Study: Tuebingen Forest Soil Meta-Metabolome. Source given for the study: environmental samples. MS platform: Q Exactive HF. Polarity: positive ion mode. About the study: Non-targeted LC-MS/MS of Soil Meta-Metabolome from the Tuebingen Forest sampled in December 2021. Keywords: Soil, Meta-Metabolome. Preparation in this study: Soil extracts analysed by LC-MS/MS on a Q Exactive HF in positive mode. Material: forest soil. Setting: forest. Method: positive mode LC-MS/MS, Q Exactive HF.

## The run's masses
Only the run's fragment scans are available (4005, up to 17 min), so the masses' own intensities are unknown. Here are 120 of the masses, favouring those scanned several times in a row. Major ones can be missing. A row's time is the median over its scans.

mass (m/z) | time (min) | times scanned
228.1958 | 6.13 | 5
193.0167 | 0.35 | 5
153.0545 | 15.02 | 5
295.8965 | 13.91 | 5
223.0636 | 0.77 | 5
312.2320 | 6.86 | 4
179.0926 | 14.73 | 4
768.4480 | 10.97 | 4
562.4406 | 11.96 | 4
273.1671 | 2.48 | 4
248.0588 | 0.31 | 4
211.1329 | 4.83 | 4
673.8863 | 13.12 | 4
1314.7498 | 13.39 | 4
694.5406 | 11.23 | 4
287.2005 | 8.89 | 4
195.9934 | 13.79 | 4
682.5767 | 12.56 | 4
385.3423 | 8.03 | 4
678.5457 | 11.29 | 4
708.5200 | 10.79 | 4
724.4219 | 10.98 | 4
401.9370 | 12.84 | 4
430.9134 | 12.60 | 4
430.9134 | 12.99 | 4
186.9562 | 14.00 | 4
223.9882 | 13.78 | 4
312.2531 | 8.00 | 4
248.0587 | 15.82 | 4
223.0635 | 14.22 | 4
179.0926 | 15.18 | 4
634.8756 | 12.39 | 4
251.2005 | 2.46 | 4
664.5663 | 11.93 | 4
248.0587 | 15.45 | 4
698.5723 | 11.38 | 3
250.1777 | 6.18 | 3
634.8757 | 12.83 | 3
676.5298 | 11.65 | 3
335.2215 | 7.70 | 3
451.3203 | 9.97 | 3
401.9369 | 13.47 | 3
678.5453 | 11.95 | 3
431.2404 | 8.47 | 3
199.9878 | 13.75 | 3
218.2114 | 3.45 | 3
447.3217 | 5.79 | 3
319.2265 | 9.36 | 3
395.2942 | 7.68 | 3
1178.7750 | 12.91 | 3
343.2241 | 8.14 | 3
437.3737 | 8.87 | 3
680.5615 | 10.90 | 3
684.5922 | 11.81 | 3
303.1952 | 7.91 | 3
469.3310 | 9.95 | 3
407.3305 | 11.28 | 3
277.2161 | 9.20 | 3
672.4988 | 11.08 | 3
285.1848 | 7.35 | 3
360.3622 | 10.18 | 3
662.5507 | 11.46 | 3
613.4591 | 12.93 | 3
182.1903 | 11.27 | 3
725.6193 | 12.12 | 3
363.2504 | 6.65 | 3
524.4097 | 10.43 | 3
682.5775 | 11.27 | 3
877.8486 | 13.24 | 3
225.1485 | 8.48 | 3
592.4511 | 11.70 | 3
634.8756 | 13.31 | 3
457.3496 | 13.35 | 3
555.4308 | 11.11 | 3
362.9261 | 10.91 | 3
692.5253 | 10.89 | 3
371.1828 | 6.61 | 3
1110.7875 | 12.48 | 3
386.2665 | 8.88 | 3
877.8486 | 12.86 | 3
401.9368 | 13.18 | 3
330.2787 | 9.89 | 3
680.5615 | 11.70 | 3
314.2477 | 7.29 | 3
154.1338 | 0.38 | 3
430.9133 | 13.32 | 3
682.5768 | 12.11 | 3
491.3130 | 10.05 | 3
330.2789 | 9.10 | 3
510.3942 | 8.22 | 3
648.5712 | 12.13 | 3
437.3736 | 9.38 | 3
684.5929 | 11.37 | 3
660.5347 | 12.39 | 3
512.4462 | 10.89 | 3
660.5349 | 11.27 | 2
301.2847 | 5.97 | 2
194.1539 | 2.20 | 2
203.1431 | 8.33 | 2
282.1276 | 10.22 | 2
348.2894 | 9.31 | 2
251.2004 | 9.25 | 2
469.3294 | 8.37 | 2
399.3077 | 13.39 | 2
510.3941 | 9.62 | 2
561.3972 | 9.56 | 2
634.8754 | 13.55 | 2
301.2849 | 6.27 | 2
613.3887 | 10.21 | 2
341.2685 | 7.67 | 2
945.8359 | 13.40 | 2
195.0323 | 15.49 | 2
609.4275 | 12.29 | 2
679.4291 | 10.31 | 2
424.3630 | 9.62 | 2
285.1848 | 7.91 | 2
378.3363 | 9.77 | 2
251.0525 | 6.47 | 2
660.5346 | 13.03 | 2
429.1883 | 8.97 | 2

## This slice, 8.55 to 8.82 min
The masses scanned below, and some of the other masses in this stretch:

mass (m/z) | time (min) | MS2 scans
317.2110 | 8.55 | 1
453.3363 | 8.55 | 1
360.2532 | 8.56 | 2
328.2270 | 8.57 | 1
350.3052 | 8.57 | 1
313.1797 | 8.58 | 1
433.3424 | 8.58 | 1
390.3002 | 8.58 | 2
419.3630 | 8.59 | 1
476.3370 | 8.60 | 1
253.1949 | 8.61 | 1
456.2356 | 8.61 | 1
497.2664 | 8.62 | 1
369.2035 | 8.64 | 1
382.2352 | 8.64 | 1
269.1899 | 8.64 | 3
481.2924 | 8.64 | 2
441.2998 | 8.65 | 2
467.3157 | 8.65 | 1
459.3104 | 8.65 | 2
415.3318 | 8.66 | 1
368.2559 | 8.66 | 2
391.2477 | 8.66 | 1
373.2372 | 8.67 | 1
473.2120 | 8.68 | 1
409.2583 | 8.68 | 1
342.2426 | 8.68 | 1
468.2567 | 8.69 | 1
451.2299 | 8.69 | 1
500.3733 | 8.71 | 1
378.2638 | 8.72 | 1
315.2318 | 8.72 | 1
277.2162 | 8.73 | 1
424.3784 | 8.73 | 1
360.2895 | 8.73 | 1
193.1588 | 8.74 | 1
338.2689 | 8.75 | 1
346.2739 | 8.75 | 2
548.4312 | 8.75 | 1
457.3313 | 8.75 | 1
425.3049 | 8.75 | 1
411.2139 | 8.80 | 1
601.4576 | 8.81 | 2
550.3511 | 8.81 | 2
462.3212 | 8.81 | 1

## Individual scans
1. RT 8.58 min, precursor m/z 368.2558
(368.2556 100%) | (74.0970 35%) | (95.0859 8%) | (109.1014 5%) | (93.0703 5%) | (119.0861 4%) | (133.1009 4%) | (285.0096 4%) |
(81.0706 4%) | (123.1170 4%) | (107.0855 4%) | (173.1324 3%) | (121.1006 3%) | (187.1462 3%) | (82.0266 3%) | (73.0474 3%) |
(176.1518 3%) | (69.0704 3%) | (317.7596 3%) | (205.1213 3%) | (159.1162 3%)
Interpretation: Composition C22H35NNaO2+; not identified further. Class: Prenol lipids. This ion alone may not settle the call.
Assigned peaks:
- 69.0704 = C5H9+
- 74.0970 = C4H12N+
- 81.0706 = C6H9+
- 82.0266 = C2H5NNaO+
- 93.0703 = C7H9+
- 95.0859 = C7H11+
- 107.0855 = C8H11+
- 109.1014 = C8H13+
- 119.0861 = C9H11+
- 123.1170 = C9H15+
- 159.1162 = C12H15+
- 173.1324 = C13H17+
- 368.2556 = C22H35NNaO2+ precursor

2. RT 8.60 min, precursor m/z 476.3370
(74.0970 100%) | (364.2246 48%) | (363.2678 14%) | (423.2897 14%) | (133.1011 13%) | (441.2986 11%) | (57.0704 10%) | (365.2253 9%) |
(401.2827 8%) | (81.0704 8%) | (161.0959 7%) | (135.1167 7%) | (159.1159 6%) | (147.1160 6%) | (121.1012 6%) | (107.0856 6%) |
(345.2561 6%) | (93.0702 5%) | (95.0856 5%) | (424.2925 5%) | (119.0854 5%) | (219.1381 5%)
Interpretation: Best ion formula, uncertain: C28H46NO5+.
Assigned peaks:
- 57.0704 = C4H9+
- 74.0970 = C4H12N+
- 81.0704 = C6H9+
- 93.0702 = C7H9+
- 95.0856 = C7H11+
- 107.0856 = C8H11+
- 119.0854 = C9H11+
- 147.1160 = C11H15+
- 161.0959 = C11H13O+
- 219.1381 = C14H19O2+
- 363.2678 = C26H35O+
- 364.2246 = C21H32O5+•
- 423.2897 = C28H39O3+

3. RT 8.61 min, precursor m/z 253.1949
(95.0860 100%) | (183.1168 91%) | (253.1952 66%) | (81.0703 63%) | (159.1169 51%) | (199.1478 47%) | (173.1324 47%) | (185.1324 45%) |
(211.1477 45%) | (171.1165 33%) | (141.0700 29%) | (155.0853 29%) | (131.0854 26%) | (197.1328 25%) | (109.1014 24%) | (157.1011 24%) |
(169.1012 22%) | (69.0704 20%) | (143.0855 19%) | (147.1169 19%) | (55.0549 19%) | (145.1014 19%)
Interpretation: Composition C19H25+; not identified further.
Assigned peaks:
- 55.0549 = C4H7+
- 69.0704 = C5H9+
- 81.0703 = C6H9+
- 95.0860 = C7H11+
- 109.1014 = C8H13+
- 131.0854 = C10H11+
- 141.0700 = C11H9+
- 143.0855 = C11H11+
- 145.1014 = C11H13+
- 147.1169 = C11H15+
- 155.0853 = C12H11+
- 157.1011 = C12H13+
- 159.1169 = C12H15+
- 169.1012 = C13H13+
- 171.1165 = C13H15+
- 173.1324 = C13H17+
- 183.1168 = C14H15+
- 185.1324 = C14H17+
- 197.1328 = C15H17+
- 199.1478 = C15H19+
- 211.1477 = C16H19+
- 253.1952 = C19H25+ precursor

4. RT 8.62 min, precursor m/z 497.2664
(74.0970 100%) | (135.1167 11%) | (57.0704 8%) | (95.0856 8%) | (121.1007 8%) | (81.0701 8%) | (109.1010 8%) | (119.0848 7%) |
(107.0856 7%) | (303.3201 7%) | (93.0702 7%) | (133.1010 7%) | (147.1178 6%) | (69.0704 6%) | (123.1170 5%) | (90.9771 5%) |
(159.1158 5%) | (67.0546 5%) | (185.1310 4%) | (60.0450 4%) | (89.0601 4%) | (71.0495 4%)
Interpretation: Best ion formula, uncertain: C28H42KO5+. This ion alone may not settle the call. Much of the strong signal is not assigned to this ion.

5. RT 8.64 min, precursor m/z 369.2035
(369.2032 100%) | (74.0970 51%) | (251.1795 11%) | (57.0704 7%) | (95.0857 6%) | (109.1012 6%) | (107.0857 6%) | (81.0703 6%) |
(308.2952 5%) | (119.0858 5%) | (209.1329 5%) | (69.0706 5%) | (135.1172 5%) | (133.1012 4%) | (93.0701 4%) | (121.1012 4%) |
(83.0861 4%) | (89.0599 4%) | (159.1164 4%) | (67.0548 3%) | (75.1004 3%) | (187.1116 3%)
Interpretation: Best ion formula, uncertain: C21H30NaO4+. A better scan would help confirm this.

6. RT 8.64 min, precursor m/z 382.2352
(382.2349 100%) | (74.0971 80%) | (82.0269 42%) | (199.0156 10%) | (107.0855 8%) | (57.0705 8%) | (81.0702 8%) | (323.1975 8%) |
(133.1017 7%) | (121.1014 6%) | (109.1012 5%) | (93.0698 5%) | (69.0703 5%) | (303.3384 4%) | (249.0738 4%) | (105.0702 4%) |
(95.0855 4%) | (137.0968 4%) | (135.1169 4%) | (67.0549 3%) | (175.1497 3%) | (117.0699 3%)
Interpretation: C22H33NNaO3+; most likely C22H33NO3 as [M+Na]+. No structure assigned. A better scan would help confirm this.
Assigned peaks:
- 57.0705 = C4H9+
- 67.0549 = C5H7+
- 69.0703 = C5H9+
- 74.0971 = C4H12N+
- 81.0702 = C6H9+
- 82.0269 = C2H5NNaO+
- 93.0698 = C7H9+
- 95.0855 = C7H11+
- 105.0702 = C8H9+
- 107.0855 = C8H11+
- 109.1012 = C8H13+
- 117.0699 = C9H9+
- 137.0968 = C9H13O+
- 323.1975 = C20H28NaO2+
- 382.2349 = C22H33NNaO3+ precursor
Candidates for C22H33NO3 [M+Na]+, with the chance of each:
- CC(=O)NC1CCC2(C)C(=CCC3C2CCC2(C)C(C(=O)O)CCC32)C1: 0.26
- CC1(C(=O)O)CCCC2(C)C3CC4C#CC3(CCC12)CC4C[N+](C)(C)[O-]: 0.07
- other: 0.67

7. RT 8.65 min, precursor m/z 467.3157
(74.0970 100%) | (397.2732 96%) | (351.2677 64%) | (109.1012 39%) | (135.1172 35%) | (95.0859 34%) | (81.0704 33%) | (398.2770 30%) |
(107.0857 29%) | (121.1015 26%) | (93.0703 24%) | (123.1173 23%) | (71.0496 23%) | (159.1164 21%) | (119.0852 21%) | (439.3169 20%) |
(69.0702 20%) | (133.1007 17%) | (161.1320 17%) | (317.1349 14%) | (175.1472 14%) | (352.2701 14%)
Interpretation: Best ion formula, uncertain: C30H43O4+. This ion alone may not settle the call.
Assigned peaks:
- 69.0702 = C5H9+
- 71.0496 = C4H7O+
- 81.0704 = C6H9+
- 93.0703 = C7H9+
- 95.0859 = C7H11+
- 107.0857 = C8H11+
- 109.1012 = C8H13+
- 119.0852 = C9H11+
- 123.1173 = C9H15+
- 159.1164 = C12H15+
- 161.1320 = C12H17+
- 351.2677 = C25H35O+
- 397.2732 = C26H37O3+

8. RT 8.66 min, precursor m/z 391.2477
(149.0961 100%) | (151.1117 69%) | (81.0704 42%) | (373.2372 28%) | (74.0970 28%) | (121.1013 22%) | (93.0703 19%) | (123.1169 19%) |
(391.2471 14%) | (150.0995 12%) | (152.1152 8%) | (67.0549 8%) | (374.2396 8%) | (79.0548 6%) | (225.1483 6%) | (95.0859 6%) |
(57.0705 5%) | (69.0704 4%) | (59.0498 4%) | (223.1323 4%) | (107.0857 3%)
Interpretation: Best ion formula, uncertain: C23H35O5+.
Assigned peaks:
- 57.0705 = C4H9+
- 67.0549 = C5H7+
- 79.0548 = C6H7+
- 81.0704 = C6H9+
- 93.0703 = C7H9+
- 95.0859 = C7H11+
- 123.1169 = C9H15+
- 149.0961 = C10H13O+
- 151.1117 = C10H15O+
- 225.1483 = C13H21O3+
- 373.2372 = C23H33O4+
- 391.2471 = C23H35O5+ precursor

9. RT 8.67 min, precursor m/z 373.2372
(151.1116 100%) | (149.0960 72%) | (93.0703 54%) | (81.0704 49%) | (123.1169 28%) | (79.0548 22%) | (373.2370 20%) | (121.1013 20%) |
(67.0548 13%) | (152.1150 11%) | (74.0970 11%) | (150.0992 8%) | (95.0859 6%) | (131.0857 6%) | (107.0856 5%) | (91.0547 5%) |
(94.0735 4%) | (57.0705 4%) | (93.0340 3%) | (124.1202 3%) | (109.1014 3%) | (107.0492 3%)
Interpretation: Composition C23H33O4+; not identified further.
Assigned peaks:
- 67.0548 = C5H7+
- 79.0548 = C6H7+
- 81.0704 = C6H9+
- 91.0547 = C7H7+
- 93.0703 = C7H9+
- 95.0859 = C7H11+
- 107.0856 = C8H11+
- 123.1169 = C9H15+
- 131.0857 = C10H11+
- 149.0960 = C10H13O+
- 151.1116 = C10H15O+
- 373.2370 = C23H33O4+ precursor

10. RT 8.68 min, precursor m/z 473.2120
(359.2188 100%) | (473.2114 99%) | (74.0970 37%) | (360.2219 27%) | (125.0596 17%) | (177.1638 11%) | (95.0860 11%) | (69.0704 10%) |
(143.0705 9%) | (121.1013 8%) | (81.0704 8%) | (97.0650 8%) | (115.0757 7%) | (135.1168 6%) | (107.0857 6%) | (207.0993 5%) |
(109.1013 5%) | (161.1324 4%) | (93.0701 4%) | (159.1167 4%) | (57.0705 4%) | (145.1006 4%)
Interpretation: Fragments with one fitting formula: 143.0705 C7H11O3+, 125.0596 C7H9O2+, 115.0757 C6H11O2+, 107.0857 C8H11+, 97.0650 C6H9O+, 95.0860 C7H11+, 81.0704 C6H9+, 69.0704 C5H9+. No formula scored well. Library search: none.

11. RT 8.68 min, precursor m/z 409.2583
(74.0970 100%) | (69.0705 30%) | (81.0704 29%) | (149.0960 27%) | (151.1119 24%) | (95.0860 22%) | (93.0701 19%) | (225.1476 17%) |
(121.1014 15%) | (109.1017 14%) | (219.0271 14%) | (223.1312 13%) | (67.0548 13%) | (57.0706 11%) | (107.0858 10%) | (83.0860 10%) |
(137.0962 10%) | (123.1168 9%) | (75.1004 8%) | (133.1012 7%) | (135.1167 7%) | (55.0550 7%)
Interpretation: Best ion formula, uncertain: C23H37O6+. This spectrum alone may not be enough to confirm it.
Assigned peaks:
- 55.0550 = C4H7+
- 57.0706 = C4H9+
- 67.0548 = C5H7+
- 69.0705 = C5H9+
- 81.0704 = C6H9+
- 83.0860 = C6H11+
- 93.0701 = C7H9+
- 95.0860 = C7H11+
- 107.0858 = C8H11+
- 109.1017 = C8H13+
- 123.1168 = C9H15+
- 137.0962 = C9H13O+
- 149.0960 = C10H13O+
- 151.1119 = C10H15O+

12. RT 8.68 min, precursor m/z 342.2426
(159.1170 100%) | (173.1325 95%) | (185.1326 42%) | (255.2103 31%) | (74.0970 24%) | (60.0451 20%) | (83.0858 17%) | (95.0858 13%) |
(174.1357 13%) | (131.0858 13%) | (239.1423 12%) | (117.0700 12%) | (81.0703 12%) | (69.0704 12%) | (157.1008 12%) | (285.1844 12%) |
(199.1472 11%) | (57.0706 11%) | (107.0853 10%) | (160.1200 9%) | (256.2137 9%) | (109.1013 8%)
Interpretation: C22H32NO2+; most likely C22H31NO2 as [M+H]+. No structure assigned. Class: Prenol lipids.
Assigned peaks:
- 57.0706 = C4H9+
- 60.0451 = C2H6NO+
- 69.0704 = C5H9+
- 74.0970 = C4H12N+
- 81.0703 = C6H9+
- 83.0858 = C6H11+
- 95.0858 = C7H11+
- 107.0853 = C8H11+
- 109.1013 = C8H13+
- 117.0700 = C9H9+
- 131.0858 = C10H11+
- 157.1008 = C12H13+
- 159.1170 = C12H15+
- 173.1325 = C13H17+
- 185.1326 = C14H17+
- 239.1423 = C17H19O+
- 255.2103 = C19H27+
- 285.1844 = C19H25O2+
Candidates for C22H31NO2 [M+H]+, with the chance of each:
- CC(=O)NC(=O)C1(C)CCCC2(C)c3ccc(C(C)C)cc3CCC12 (in silico): 0.12
- other: 0.88

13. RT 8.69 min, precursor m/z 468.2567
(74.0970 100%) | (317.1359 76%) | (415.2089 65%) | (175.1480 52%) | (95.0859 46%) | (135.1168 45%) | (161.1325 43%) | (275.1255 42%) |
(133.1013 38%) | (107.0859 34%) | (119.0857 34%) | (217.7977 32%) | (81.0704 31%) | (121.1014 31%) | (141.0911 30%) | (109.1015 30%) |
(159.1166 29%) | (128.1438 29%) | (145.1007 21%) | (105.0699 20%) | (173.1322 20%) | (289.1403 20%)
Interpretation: Best ion formula, uncertain: C22H39NNaO8+. This ion alone may not settle the call.
Assigned peaks:
- 74.0970 = C4H12N+
- 81.0704 = C6H9+
- 95.0859 = C7H11+
- 105.0699 = C8H9+
- 107.0859 = C8H11+
- 109.1015 = C8H13+
- 119.0857 = C9H11+
- 128.1438 = C8H18N+
- 141.0911 = C8H13O2+
- 145.1007 = C11H13+
- 159.1166 = C12H15+
- 161.1325 = C12H17+
- 173.1322 = C13H17+
- 175.1480 = C13H19+
- 275.1255 = C14H20NaO4+

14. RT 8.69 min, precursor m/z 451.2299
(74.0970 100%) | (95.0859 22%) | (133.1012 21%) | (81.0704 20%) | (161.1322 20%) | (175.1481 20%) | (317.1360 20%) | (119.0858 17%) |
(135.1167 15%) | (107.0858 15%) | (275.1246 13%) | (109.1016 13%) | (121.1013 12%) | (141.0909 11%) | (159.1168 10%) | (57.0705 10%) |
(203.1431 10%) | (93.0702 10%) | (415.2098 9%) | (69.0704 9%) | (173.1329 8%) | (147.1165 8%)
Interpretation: Best ion formula, uncertain: C22H36NaO8+. This ion alone may not settle the call.
Assigned peaks:
- 57.0705 = C4H9+
- 69.0704 = C5H9+
- 81.0704 = C6H9+
- 93.0702 = C7H9+
- 95.0859 = C7H11+
- 107.0858 = C8H11+
- 109.1016 = C8H13+
- 119.0858 = C9H11+
- 141.0909 = C8H13O2+
- 147.1165 = C11H15+
- 159.1168 = C12H15+
- 161.1322 = C12H17+
- 173.1329 = C13H17+
- 175.1481 = C13H19+
- 203.1431 = C14H19O+
- 317.1360 = C16H22NaO5+

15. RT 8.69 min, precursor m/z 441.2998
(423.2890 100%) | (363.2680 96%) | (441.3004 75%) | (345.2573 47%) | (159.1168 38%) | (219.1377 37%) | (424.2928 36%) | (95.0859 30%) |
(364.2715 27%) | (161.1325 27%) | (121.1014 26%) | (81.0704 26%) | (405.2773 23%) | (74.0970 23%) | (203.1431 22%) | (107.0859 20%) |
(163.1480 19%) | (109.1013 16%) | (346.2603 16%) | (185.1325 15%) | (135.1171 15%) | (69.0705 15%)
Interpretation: Composition C28H41O4+; not identified further.
Assigned peaks:
- 69.0705 = C5H9+
- 81.0704 = C6H9+
- 95.0859 = C7H11+
- 107.0859 = C8H11+
- 109.1013 = C8H13+
- 159.1168 = C12H15+
- 161.1325 = C12H17+
- 163.1480 = C12H19+
- 185.1325 = C14H17+
- 203.1431 = C14H19O+
- 219.1377 = C14H19O2+
- 345.2573 = C26H33+
- 363.2680 = C26H35O+
- 423.2890 = C28H39O3+
- 441.3004 = C28H41O4+ precursor

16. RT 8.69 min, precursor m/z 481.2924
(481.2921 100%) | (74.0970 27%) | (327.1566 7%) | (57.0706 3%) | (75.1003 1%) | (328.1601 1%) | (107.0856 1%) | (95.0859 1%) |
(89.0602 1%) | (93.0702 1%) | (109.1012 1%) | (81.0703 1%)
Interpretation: Composition C28H42NaO5+; not identified further. This ion alone may not settle the call.

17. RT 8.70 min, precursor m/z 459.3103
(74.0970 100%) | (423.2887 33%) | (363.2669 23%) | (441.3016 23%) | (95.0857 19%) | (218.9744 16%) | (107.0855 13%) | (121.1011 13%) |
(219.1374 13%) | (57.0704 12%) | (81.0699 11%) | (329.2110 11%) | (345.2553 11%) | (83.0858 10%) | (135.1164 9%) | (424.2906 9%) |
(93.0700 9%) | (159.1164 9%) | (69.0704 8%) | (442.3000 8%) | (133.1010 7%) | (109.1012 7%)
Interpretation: Best ion formula, uncertain: C28H43O5+.
Assigned peaks:
- 57.0704 = C4H9+
- 69.0704 = C5H9+
- 81.0699 = C6H9+
- 83.0858 = C6H11+
- 93.0700 = C7H9+
- 95.0857 = C7H11+
- 107.0855 = C8H11+
- 109.1012 = C8H13+
- 159.1164 = C12H15+
- 219.1374 = C14H19O2+
- 329.2110 = C21H29O3+
- 423.2887 = C28H39O3+
- 441.3016 = C28H41O4+

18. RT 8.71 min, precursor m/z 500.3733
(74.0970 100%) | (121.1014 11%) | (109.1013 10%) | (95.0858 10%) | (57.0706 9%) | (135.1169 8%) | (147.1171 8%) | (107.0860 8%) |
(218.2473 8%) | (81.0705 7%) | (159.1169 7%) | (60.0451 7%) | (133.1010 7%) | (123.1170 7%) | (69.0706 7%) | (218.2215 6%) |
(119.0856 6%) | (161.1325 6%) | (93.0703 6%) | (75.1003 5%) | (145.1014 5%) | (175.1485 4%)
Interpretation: Best ion formula, uncertain: C31H50NO4+.
Assigned peaks:
- 57.0706 = C4H9+
- 60.0451 = C2H6NO+
- 69.0706 = C5H9+
- 74.0970 = C4H12N+
- 81.0705 = C6H9+
- 93.0703 = C7H9+
- 95.0858 = C7H11+
- 107.0860 = C8H11+
- 109.1013 = C8H13+
- 119.0856 = C9H11+
- 123.1170 = C9H15+
- 145.1014 = C11H13+
- 147.1171 = C11H15+
- 159.1169 = C12H15+
- 161.1325 = C12H17+

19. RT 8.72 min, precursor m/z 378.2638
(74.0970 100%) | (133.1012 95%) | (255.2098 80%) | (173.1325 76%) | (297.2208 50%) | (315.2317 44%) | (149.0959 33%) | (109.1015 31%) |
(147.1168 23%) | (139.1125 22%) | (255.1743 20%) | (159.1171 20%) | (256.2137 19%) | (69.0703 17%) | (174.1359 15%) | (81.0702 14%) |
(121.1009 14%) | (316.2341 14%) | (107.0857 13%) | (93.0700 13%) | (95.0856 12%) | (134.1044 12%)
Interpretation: Composition C22H36NO4+; not identified further.
Assigned peaks:
- 69.0703 = C5H9+
- 81.0702 = C6H9+
- 93.0700 = C7H9+
- 95.0856 = C7H11+
- 107.0857 = C8H11+
- 109.1015 = C8H13+
- 139.1125 = C9H15O+
- 147.1168 = C11H15+
- 149.0959 = C10H13O+
- 159.1171 = C12H15+
- 173.1325 = C13H17+
- 297.2208 = C21H29O+
- 315.2317 = C21H31O2+

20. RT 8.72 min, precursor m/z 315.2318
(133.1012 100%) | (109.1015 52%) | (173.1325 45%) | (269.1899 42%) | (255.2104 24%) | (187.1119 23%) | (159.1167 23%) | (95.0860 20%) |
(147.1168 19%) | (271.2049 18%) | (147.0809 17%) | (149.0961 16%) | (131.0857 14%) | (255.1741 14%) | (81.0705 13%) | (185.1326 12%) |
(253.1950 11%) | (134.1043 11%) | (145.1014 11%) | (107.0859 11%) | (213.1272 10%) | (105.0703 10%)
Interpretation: Composition C21H31O2+; not identified further. Class: Prenol lipids.
Assigned peaks:
- 81.0705 = C6H9+
- 95.0860 = C7H11+
- 105.0703 = C8H9+
- 107.0859 = C8H11+
- 109.1015 = C8H13+
- 131.0857 = C10H11+
- 145.1014 = C11H13+
- 147.0809 = C10H11O+
- 147.1168 = C11H15+
- 149.0961 = C10H13O+
- 159.1167 = C12H15+
- 173.1325 = C13H17+
- 185.1326 = C14H17+
- 187.1119 = C13H15O+
- 213.1272 = C15H17O+
- 253.1950 = C19H25+
- 255.1741 = C18H23O+
- 255.2104 = C19H27+
- 269.1899 = C19H25O+

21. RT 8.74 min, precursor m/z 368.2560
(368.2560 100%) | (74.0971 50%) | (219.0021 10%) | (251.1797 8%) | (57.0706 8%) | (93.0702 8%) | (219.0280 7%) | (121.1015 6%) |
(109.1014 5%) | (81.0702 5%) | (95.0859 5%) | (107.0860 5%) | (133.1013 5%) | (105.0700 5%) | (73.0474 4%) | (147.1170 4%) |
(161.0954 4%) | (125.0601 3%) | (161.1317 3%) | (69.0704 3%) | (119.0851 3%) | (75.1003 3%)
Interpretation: Composition C22H35NNaO2+; not identified further. Class: Prenol lipids. This ion alone may not settle the call.
Assigned peaks:
- 57.0706 = C4H9+
- 69.0704 = C5H9+
- 74.0971 = C4H12N+
- 81.0702 = C6H9+
- 93.0702 = C7H9+
- 95.0859 = C7H11+
- 105.0700 = C8H9+
- 107.0860 = C8H11+
- 109.1014 = C8H13+
- 119.0851 = C9H11+
- 125.0601 = C7H9O2+
- 147.1170 = C11H15+
- 161.0954 = C11H13O+
- 161.1317 = C12H17+
- 251.1797 = C19H23+
- 368.2560 = C22H35NNaO2+ precursor

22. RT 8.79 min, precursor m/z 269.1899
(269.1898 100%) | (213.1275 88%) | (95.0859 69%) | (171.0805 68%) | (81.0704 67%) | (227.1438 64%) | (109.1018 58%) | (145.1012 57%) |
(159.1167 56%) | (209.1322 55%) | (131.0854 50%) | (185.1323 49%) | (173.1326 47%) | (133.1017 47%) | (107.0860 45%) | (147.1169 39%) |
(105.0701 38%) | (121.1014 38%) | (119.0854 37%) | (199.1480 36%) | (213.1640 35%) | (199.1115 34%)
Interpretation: Composition C19H25O+; not identified further.
Assigned peaks:
- 81.0704 = C6H9+
- 95.0859 = C7H11+
- 105.0701 = C8H9+
- 107.0860 = C8H11+
- 109.1018 = C8H13+
- 119.0854 = C9H11+
- 131.0854 = C10H11+
- 145.1012 = C11H13+
- 147.1169 = C11H15+
- 159.1167 = C12H15+
- 171.0805 = C12H11O+
- 173.1326 = C13H17+
- 185.1323 = C14H17+
- 199.1115 = C14H15O+
- 199.1480 = C15H19+
- 209.1322 = C16H17+
- 213.1275 = C15H17O+
- 213.1640 = C16H21+
- 227.1438 = C16H19O+
- 269.1898 = C19H25O+ precursor

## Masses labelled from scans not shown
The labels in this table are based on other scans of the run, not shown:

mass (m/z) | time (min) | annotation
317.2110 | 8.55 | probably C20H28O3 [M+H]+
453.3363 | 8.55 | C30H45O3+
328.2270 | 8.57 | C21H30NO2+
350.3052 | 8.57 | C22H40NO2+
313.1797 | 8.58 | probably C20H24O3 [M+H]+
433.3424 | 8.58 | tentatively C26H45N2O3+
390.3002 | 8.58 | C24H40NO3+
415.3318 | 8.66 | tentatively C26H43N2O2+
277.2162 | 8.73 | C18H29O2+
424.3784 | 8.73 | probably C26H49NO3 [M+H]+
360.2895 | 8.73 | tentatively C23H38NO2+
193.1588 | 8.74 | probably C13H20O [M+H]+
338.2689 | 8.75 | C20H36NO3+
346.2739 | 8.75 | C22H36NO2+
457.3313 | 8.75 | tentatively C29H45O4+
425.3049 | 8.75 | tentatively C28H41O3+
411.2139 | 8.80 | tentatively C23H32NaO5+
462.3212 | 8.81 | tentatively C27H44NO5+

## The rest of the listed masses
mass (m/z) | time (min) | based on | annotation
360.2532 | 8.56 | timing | probably [M+H]+ of the molecule that gives 382.2352 (C22H33NO3)
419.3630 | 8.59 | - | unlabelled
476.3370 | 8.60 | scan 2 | tentatively C28H46NO5+
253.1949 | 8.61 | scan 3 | C19H25+
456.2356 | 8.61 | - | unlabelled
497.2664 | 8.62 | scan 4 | tentatively C28H42KO5+ (the spectrum may be mixed)
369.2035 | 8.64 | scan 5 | tentatively C21H30NaO4+
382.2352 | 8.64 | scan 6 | probably C22H33NO3 [M+Na]+
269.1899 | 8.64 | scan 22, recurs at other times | C19H25O+ (perhaps background, or a peak's tail)
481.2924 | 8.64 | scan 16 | probably C28H42NaO5+
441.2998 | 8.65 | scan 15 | C28H41O4+
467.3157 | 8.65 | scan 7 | tentatively C30H43O4+
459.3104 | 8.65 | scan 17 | tentatively C28H43O5+
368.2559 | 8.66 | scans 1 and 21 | probably C22H35NNaO2+
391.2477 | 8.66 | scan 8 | tentatively C23H35O5+
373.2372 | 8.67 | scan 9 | C23H33O4+
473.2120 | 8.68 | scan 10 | unlabelled
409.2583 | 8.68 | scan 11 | tentatively C23H37O6+
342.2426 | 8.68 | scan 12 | probably C22H31NO2 [M+H]+
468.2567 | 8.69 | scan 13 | tentatively C22H39NNaO8+
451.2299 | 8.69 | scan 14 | tentatively C22H36NaO8+
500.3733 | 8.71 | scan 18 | tentatively C31H50NO4+
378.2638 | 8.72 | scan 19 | C22H36NO4+
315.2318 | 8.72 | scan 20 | C21H31O2+
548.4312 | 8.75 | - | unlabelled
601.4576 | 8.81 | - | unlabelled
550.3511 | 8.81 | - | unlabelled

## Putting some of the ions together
- At 8.64 min, 2 masses probably come from one molecule, C22H33NO3: 382.2352 [M+Na]+ and 360.2532 [M+H]+.